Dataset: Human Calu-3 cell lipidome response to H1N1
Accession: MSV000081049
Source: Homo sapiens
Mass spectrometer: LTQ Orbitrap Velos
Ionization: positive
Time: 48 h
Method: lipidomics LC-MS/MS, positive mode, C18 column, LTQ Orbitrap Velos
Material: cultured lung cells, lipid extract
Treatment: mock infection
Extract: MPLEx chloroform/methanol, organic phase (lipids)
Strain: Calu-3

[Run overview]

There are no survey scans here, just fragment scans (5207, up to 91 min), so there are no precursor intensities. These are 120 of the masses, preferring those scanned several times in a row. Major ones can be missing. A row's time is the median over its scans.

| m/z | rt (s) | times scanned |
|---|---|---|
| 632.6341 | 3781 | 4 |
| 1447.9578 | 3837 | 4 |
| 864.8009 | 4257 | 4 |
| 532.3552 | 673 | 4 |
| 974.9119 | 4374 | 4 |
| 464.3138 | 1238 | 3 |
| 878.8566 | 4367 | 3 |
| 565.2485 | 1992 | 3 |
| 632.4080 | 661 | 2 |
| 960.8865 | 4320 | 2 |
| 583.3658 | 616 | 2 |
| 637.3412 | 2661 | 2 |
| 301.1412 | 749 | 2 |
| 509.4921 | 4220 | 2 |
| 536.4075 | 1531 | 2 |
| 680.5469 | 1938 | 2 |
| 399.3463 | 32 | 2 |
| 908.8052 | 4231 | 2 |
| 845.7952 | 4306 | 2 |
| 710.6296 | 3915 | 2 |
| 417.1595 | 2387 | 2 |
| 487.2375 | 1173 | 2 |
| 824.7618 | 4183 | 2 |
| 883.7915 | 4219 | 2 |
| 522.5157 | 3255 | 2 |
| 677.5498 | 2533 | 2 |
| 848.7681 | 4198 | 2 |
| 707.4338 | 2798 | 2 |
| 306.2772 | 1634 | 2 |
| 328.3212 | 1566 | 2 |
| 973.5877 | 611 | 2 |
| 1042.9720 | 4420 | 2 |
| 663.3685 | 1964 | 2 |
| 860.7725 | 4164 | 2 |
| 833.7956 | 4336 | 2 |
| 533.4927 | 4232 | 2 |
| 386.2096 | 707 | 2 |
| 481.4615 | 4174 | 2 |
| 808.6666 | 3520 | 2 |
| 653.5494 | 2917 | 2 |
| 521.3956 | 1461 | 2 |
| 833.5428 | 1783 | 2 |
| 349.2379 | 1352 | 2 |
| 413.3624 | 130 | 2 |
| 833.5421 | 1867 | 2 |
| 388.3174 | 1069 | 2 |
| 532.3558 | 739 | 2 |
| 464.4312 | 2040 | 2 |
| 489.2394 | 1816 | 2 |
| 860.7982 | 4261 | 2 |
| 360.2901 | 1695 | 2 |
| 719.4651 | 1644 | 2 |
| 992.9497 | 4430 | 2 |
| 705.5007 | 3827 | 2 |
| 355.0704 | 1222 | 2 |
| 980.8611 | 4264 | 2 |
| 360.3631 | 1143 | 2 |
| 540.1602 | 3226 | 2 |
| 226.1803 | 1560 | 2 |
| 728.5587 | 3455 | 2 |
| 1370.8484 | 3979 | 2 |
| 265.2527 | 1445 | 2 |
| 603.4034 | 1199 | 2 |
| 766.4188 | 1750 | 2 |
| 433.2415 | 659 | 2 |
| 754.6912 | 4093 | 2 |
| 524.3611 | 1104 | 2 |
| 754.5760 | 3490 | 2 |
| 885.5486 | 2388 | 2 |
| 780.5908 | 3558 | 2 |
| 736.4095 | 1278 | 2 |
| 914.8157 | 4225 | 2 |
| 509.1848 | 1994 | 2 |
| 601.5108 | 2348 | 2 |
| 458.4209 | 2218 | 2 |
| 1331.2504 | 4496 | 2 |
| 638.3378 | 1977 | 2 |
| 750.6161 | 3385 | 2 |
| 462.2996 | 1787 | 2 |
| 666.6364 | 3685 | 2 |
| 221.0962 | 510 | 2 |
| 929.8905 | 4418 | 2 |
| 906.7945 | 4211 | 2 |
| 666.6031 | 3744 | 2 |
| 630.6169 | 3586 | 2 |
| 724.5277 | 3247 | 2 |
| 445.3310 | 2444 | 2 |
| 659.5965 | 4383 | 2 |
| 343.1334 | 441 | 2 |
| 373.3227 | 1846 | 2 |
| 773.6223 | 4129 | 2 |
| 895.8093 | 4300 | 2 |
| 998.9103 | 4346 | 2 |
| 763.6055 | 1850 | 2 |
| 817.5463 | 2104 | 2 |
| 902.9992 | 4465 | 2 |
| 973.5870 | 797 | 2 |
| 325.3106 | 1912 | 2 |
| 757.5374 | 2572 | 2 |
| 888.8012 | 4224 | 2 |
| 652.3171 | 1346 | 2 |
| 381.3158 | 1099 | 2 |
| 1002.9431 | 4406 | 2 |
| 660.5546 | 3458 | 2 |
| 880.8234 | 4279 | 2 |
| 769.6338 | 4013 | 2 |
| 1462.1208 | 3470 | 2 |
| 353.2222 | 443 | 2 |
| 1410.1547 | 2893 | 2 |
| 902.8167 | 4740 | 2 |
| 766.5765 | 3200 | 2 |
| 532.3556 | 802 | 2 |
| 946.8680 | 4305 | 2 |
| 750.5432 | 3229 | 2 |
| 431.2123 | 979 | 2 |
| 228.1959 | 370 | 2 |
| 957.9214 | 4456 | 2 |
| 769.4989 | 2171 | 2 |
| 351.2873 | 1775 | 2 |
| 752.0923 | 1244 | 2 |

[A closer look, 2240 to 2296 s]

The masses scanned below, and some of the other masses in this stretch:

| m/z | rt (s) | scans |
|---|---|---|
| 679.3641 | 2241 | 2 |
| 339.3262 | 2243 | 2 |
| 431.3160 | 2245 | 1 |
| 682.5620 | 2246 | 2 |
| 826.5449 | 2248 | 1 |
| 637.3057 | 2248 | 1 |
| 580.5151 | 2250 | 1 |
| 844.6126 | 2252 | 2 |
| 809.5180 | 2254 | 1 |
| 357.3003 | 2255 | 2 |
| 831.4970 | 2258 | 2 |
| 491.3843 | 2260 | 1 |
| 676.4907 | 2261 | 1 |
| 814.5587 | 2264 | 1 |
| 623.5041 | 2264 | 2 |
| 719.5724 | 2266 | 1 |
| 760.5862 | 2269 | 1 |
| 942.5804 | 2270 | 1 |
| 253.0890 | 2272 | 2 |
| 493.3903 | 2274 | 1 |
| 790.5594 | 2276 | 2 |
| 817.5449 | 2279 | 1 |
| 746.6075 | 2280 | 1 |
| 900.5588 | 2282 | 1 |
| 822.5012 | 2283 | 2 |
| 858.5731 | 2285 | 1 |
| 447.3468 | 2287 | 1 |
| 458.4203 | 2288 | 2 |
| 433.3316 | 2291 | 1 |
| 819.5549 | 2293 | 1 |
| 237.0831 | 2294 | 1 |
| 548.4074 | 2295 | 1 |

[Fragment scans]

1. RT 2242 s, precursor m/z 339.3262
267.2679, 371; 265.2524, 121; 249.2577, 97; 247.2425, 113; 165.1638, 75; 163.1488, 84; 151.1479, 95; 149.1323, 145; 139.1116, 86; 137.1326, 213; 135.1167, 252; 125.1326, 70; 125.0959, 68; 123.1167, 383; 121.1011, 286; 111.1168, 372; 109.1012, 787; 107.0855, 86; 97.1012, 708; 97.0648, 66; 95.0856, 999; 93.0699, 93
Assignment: C22H43O2+; most likely C22H42O2 as [M+H]+. No structure assigned.
Fragment ions: 93.0699 C7H9+; 95.0856 C7H11+; 97.0648 C6H9O+; 97.1012 C7H13+; 107.0855 C8H11+; 109.1012 C8H13+; 111.1168 C8H15+; 121.1011 C9H13+; 123.1167 C9H15+; 125.0959 C8H13O+; 125.1326 C9H17+; 135.1167 C10H15+; 137.1326 C10H17+; 139.1116 C9H15O+; 149.1323 C11H17+; 151.1479 C11H19+; 163.1488 C12H19+; 165.1638 C12H21+; 249.2577 C18H33+ (C4H10O2 lost); 265.2524 C18H33O+ (C4H10O lost); 267.2679 C18H35O+ (C4H8O lost)

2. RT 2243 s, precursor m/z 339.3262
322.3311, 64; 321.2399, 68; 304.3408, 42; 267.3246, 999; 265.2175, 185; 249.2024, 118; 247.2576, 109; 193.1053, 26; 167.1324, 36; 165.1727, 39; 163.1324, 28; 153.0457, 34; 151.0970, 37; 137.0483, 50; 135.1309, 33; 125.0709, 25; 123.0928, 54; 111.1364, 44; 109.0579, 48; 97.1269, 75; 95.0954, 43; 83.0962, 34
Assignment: Ion formula C22H43O2+; adduct and structure open. A better scan would help confirm this.

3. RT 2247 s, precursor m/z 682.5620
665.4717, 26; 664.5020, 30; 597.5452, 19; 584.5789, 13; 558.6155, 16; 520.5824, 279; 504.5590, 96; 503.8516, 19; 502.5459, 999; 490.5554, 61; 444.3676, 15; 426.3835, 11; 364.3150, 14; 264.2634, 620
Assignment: Reads as inorganic or metal-containing ion.

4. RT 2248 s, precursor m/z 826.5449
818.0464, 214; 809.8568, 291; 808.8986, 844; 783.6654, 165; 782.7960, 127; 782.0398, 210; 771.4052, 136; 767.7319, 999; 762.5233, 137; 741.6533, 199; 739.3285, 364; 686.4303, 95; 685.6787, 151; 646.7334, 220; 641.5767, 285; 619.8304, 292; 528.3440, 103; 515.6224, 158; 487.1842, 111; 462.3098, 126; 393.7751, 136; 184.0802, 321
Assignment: Best ion formula, uncertain: C41H81NO13P+. This ion alone may not settle the call.

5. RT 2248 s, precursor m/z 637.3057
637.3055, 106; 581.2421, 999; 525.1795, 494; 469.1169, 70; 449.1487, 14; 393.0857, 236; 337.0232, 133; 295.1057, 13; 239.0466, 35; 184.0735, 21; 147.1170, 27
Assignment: Mass differences fit C4H8 to 581.2421. Formula candidates: C28H46N4NaO11+ 0.09. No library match.

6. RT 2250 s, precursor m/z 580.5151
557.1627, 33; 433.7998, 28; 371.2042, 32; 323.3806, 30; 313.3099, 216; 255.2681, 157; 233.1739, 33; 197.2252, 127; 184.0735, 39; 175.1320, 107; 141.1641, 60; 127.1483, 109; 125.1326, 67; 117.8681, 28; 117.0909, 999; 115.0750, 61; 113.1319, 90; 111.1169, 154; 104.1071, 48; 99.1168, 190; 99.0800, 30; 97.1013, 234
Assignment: C32H70NO7+; most likely C32H66O7 as [M+NH4]+. No structure assigned. Likely class: Organooxygen compounds.
Fragment ions: 97.1013 C7H13+; 99.1168 C7H15+; 111.1169 C8H15+; 113.1319 C8H17+; 115.0750 C6H11O2+; 117.0909 C6H13O2+; 125.1326 C9H17+; 127.1483 C9H19+; 141.1641 C10H21+; 175.1320 C9H19O3+; 255.2681 C17H35O+; 313.3099 C20H41O2+
Chance of each structure for C32H66O7 [M+NH4]+: CCCCCCCCCCCCCCOCC(C)OCC(C)OCC(C)OCC(C)OCC(C)OCC(C)O (in silico), p=0.22; none of these, p=0.78

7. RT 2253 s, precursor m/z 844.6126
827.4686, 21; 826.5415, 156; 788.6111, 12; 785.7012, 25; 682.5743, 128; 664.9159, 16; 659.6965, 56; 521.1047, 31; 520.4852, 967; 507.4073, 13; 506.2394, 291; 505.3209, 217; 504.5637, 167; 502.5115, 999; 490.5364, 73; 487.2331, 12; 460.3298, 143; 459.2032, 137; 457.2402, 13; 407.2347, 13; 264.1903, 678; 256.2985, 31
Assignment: Likely the lipid Hex2Cer 34:1;O2 (C46H87NO13, [M+H-H2O]+). A better scan would help confirm this.
Fragment ions: 459.2032 C25H31O8+; 490.5364 C34H68N+

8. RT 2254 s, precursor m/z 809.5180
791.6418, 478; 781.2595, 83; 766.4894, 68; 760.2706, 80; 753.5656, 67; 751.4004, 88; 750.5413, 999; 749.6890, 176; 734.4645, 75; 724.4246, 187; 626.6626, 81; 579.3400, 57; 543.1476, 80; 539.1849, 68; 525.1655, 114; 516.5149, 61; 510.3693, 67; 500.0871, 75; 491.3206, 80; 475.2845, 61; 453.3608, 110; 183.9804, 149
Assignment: Best ion formula, uncertain: C41H78O13P+. This ion alone may not settle the call. Some main peaks are unassigned, so the spectrum may be mixed.

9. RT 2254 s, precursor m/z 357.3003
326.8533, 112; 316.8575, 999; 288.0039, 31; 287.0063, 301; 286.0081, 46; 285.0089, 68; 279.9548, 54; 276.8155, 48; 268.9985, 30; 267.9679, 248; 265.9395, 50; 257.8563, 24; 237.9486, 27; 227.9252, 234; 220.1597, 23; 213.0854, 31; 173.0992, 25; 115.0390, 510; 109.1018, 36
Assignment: Best ion formula, uncertain: C21H41O4+. Some main peaks are unassigned, so the spectrum may be mixed.

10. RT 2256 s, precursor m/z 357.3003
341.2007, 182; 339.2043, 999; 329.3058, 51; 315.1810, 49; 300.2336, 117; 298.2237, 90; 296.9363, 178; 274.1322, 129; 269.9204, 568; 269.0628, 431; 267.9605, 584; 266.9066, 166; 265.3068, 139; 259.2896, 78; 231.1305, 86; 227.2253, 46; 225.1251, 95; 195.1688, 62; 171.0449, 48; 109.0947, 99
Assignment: Best ion formula, uncertain: C21H41O4+. A better scan would help confirm this.

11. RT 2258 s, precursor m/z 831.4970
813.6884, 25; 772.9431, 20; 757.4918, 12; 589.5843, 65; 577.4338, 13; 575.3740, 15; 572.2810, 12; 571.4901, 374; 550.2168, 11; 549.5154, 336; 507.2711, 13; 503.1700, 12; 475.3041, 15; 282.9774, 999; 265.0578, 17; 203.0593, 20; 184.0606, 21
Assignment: C41H77NaO13P+; most likely C41H77O13P as [M+Na]+. No structure assigned. Likely class: Glycerophospholipids. A better scan would help confirm this.

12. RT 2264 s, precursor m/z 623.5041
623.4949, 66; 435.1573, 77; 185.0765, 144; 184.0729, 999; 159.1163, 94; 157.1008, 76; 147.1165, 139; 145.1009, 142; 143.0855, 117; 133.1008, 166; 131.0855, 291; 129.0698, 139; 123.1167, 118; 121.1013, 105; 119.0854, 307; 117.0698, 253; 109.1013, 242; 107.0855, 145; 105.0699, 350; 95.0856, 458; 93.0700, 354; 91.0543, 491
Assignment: Formula candidates: C41H67O4+ 0.82. If C41H67O4+: assigned product ions: 159.1163 C12H15+, 157.1008 C12H13+, 147.1165 C11H15+, 145.1009 C11H13+, 143.0855 C11H11+, 133.1008 C10H13+, 131.0855 C10H11+, 129.0698 C10H9+, 123.1167 C9H15+, 121.1013 C9H13+, 119.0854 C9H11+, 117.0698 C9H9+, 109.1013 C8H13+, 107.0855 C8H11+, 105.0699 C8H9+, 95.0856 C7H11+, 93.0700 C7H9+, 91.0543 C7H7+. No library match. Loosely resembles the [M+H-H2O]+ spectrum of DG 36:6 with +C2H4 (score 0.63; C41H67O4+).

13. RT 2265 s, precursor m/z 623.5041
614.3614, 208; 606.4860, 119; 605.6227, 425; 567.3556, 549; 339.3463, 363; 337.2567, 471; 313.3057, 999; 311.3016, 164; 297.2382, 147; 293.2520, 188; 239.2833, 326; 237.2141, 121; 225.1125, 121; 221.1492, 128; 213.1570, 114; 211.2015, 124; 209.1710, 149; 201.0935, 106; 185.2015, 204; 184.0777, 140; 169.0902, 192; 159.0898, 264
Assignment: Ion formula C41H67O4+; adduct and structure open. A better scan would help confirm this.

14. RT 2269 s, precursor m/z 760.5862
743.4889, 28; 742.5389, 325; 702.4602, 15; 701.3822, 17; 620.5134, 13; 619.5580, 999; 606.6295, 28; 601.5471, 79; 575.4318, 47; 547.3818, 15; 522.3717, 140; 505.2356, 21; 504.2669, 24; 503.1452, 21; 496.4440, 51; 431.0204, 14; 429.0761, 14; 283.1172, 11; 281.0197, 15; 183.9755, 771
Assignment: Ion formula C42H83NO8P+; adduct and structure open. A better scan would help confirm this.

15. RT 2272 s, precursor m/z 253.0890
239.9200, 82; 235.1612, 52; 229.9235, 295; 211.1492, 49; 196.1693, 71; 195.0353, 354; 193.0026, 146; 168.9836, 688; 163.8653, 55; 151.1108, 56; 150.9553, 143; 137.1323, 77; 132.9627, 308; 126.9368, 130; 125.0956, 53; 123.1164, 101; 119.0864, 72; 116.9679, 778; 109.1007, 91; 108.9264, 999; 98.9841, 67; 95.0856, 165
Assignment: Low-mass fragments fit 123.1164 C9H15+, 109.1007 C8H13+, 95.0856 C7H11+. No confident formula. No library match.

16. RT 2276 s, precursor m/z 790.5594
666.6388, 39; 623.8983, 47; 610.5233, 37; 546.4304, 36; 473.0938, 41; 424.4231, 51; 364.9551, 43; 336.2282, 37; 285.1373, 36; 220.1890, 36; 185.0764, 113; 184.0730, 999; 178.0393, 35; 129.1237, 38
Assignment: Best ion formula, uncertain: C42H81NO10P+. Likely class: Glycerophospholipids.
Fragment ions: 184.0730 C5H15NO4P+

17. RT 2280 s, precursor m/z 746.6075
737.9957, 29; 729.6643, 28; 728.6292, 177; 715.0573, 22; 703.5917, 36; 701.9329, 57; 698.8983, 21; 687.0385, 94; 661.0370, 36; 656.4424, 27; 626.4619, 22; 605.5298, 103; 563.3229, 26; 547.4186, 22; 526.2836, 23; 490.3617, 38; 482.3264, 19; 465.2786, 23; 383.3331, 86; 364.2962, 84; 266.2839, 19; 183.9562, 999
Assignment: Best ion formula, uncertain: C42H85NO7P+.

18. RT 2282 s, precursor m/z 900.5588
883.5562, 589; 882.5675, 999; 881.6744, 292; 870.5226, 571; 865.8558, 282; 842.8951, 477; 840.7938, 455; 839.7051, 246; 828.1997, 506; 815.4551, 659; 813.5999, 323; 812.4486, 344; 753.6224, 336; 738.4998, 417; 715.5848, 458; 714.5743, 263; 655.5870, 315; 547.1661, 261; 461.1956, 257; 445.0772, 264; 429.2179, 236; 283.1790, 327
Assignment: Best ion formula, uncertain: C47H83NO13P+. This ion alone may not settle the call.

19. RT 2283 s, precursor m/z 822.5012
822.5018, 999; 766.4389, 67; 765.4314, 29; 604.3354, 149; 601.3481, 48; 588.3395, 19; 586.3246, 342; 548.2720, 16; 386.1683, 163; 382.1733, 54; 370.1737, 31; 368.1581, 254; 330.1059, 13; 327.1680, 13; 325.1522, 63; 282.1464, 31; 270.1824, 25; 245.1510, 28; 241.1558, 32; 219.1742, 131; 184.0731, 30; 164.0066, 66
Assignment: C48H69N3NaO7+; most likely C48H69N3O7 as [M+Na]+. No structure assigned.
Fragment ions: 164.0066 C4H3N3NaO3+; 219.1742 C15H23O+; 241.1558 C15H22NaO+; 245.1510 C14H22NaO2+; 282.1464 C16H21NNaO2+; 325.1522 C17H22N2NaO3+; 368.1581 C18H23N3NaO4+; 370.1737 C18H25N3NaO4+; 382.1733 C19H25N3NaO4+; 386.1683 C18H25N3NaO5+; 548.2720 C29H39N3NaO6+; 588.3395 C33H47N3NaO5+; 601.3481 C36H50NaO6+; 766.4389 C44H61N3NaO7+ (C4H8 lost); 822.5018 C48H69N3NaO7+ (precursor)
Chance of each structure for C48H69N3O7 [M+Na]+: CC(C)(C)c1cc(Cn2c(=O)n(Cc3cc(C(C)(C)C)c(O)c(C(C)(C)C)c3)c(=O)n(Cc3cc(C(C)(C)C)c(O)c(C(C)(C)CO)c3)c2=O)cc(C(C)(C)C)c1O (in silico), p=0.07; CC(C)(C)c1cc(Cn2c(=O)n(Cc3cc(C(C)(C)C)c(O)c(C(C)(C)C)c3)c(=O)n(C(O)c3cc(C(C)(C)C)c(O)c(C(C)(C)C)c3)c2=O)cc(C(C)(C)C)c1O (in silico), p=0.04; CC(C)(C)c1cc(Cn2c(=O)n(Cc3cc(C(C)(C)C)c(O)c(C(C)(C)C)c3)c(=O)n(Cc3cc(C(C)(C)C)c(O)c(C(C)(C)C)c3O)c2=O)cc(C(C)(C)C)c1O (in silico), p=0.04; none of these, p=0.85

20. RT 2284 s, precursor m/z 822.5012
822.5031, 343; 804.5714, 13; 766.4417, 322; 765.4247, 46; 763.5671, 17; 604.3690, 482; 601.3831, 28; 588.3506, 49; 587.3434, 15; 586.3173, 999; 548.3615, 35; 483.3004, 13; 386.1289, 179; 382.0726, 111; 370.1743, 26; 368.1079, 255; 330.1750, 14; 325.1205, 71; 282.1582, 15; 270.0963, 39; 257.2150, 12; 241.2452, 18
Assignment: C48H69N3NaO7+; most likely C48H69N3O7 as [M+Na]+. No structure assigned. A better scan would help confirm this.
Fragment ions: 325.1205 C21H18NaO2+; 368.1079 C27H14NO+; 382.0726 C23H12NO5+; 386.1289 C26H16N3O+; 586.3173 C36H44NO6+; 604.3690 C34H51N3NaO5+; 766.4417 C44H61N3NaO7+ (C4H8 lost); 822.5031 C48H69N3NaO7+ (precursor)
Chance of each structure for C48H69N3O7 [M+Na]+: CC(C)(C)c1cc(Cn2c(=O)n(Cc3cc(C(C)(C)C)c(O)c(C(C)(C)C)c3)c(=O)n(Cc3cc(C(C)(C)C)c(O)c(C(C)(C)CO)c3)c2=O)cc(C(C)(C)C)c1O (in silico), p=0.05; CC(C)(C)c1cc(Cn2c(=O)n(Cc3cc(C(C)(C)C)c(O)c(C(C)(C)C)c3)c(=O)n(C(O)c3cc(C(C)(C)C)c(O)c(C(C)(C)C)c3)c2=O)cc(C(C)(C)C)c1O (in silico), p=0.03; CC(C)(C)c1cc(Cn2c(=O)n(Cc3cc(C(C)(C)C)c(O)c(C(C)(C)C)c3)c(=O)n(Cc3cc(C(C)(C)C)c(O)c(C(C)(C)C)c3O)c2=O)cc(C(C)(C)C)c1O (in silico), p=0.03; none of these, p=0.89

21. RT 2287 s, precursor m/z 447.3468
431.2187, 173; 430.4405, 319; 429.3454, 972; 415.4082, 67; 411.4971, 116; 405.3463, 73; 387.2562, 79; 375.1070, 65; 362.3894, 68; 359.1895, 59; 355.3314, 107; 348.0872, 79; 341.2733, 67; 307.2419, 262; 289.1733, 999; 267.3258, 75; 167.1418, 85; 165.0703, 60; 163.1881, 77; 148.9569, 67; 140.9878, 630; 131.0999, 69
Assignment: Best ion formula, uncertain: C28H47O4+. Some main peaks are unassigned, so the spectrum may be mixed.

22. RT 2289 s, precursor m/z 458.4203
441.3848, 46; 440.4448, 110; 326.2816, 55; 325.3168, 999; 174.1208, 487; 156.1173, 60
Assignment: Ion formula C27H56NO4+; adduct and structure open. A better scan would help confirm this.

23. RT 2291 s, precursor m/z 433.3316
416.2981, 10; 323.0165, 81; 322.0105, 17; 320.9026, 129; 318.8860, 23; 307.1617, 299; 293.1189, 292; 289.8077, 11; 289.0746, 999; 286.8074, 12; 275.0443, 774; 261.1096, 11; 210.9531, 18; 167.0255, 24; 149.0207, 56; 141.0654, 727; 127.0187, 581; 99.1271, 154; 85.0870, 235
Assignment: Best ion formula, uncertain: C27H45O4+. This spectrum alone may not be enough to confirm it. Some main peaks are unassigned, so the spectrum may be mixed.

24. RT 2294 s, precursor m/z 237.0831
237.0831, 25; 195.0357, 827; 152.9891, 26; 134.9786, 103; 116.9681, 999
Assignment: Reads as inorganic or metal-containing ion.

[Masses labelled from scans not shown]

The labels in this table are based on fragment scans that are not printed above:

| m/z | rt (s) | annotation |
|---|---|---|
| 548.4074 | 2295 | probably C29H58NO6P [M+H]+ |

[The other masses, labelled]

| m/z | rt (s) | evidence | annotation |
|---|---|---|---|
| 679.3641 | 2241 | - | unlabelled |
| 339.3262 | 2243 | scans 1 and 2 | probably C22H42O2 [M+H]+ |
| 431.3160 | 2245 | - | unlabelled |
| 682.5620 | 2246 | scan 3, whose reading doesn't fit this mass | unlabelled |
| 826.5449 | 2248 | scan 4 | tentatively C41H81NO13P+ |
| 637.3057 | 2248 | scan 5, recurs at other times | unlabelled (perhaps background, or a peak's tail) |
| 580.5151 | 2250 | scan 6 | probably C32H66O7 [M+NH4]+ |
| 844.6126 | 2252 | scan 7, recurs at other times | likely Hex2Cer 34:1;O2, C46H87NO13 [M+H-H2O]+ (perhaps background, or a peak's tail) |
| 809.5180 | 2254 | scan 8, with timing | probably [M+H]+ of the molecule that gives 831.4970 (C41H77O13P) |
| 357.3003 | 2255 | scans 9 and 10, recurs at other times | tentatively C21H41O4+ (the spectrum may be mixed) (perhaps background, or a peak's tail) |
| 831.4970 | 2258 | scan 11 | probably C41H77O13P [M+Na]+ |
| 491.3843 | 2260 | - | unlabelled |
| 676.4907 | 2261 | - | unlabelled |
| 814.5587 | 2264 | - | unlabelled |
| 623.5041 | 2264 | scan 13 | probably C41H67O4+ |
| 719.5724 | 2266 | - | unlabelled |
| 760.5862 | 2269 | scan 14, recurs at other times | probably C42H83NO8P+ (perhaps background, or a peak's tail) |
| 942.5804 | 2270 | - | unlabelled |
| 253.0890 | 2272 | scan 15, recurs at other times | unlabelled (perhaps background, or a peak's tail) |
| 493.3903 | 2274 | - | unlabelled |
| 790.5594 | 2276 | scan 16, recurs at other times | tentatively C42H81NO10P+ (perhaps background, or a peak's tail) |
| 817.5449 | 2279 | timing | probably [M+NH4]+ of the molecule that gives 822.5012 (C48H69N3O7) |
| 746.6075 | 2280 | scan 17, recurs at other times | tentatively C42H85NO7P+ (perhaps background, or a peak's tail) |
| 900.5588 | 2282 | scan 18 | tentatively C47H83NO13P+ |
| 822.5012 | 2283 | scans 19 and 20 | probably C48H69N3O7 [M+Na]+ |
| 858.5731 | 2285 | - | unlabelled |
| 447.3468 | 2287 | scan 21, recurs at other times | tentatively C28H47O4+ (the spectrum may be mixed) (perhaps background, or a peak's tail) |
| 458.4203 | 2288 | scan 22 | probably C27H56NO4+ |
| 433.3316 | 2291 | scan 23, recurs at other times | tentatively C27H45O4+ (the spectrum may be mixed) (perhaps background, or a peak's tail) |
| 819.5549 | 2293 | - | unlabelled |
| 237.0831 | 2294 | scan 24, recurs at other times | probably an inorganic or metal-containing ion (perhaps background, or a peak's tail) |

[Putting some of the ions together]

- At 2258 s, 2 masses probably come from one molecule, C41H77O13P: 831.4970 [M+Na]+ and 809.5180 [M+H]+.
- At 2283 s, 2 masses probably come from one molecule, C48H69N3O7: 822.5012 [M+Na]+ and 817.5449 [M+NH4]+.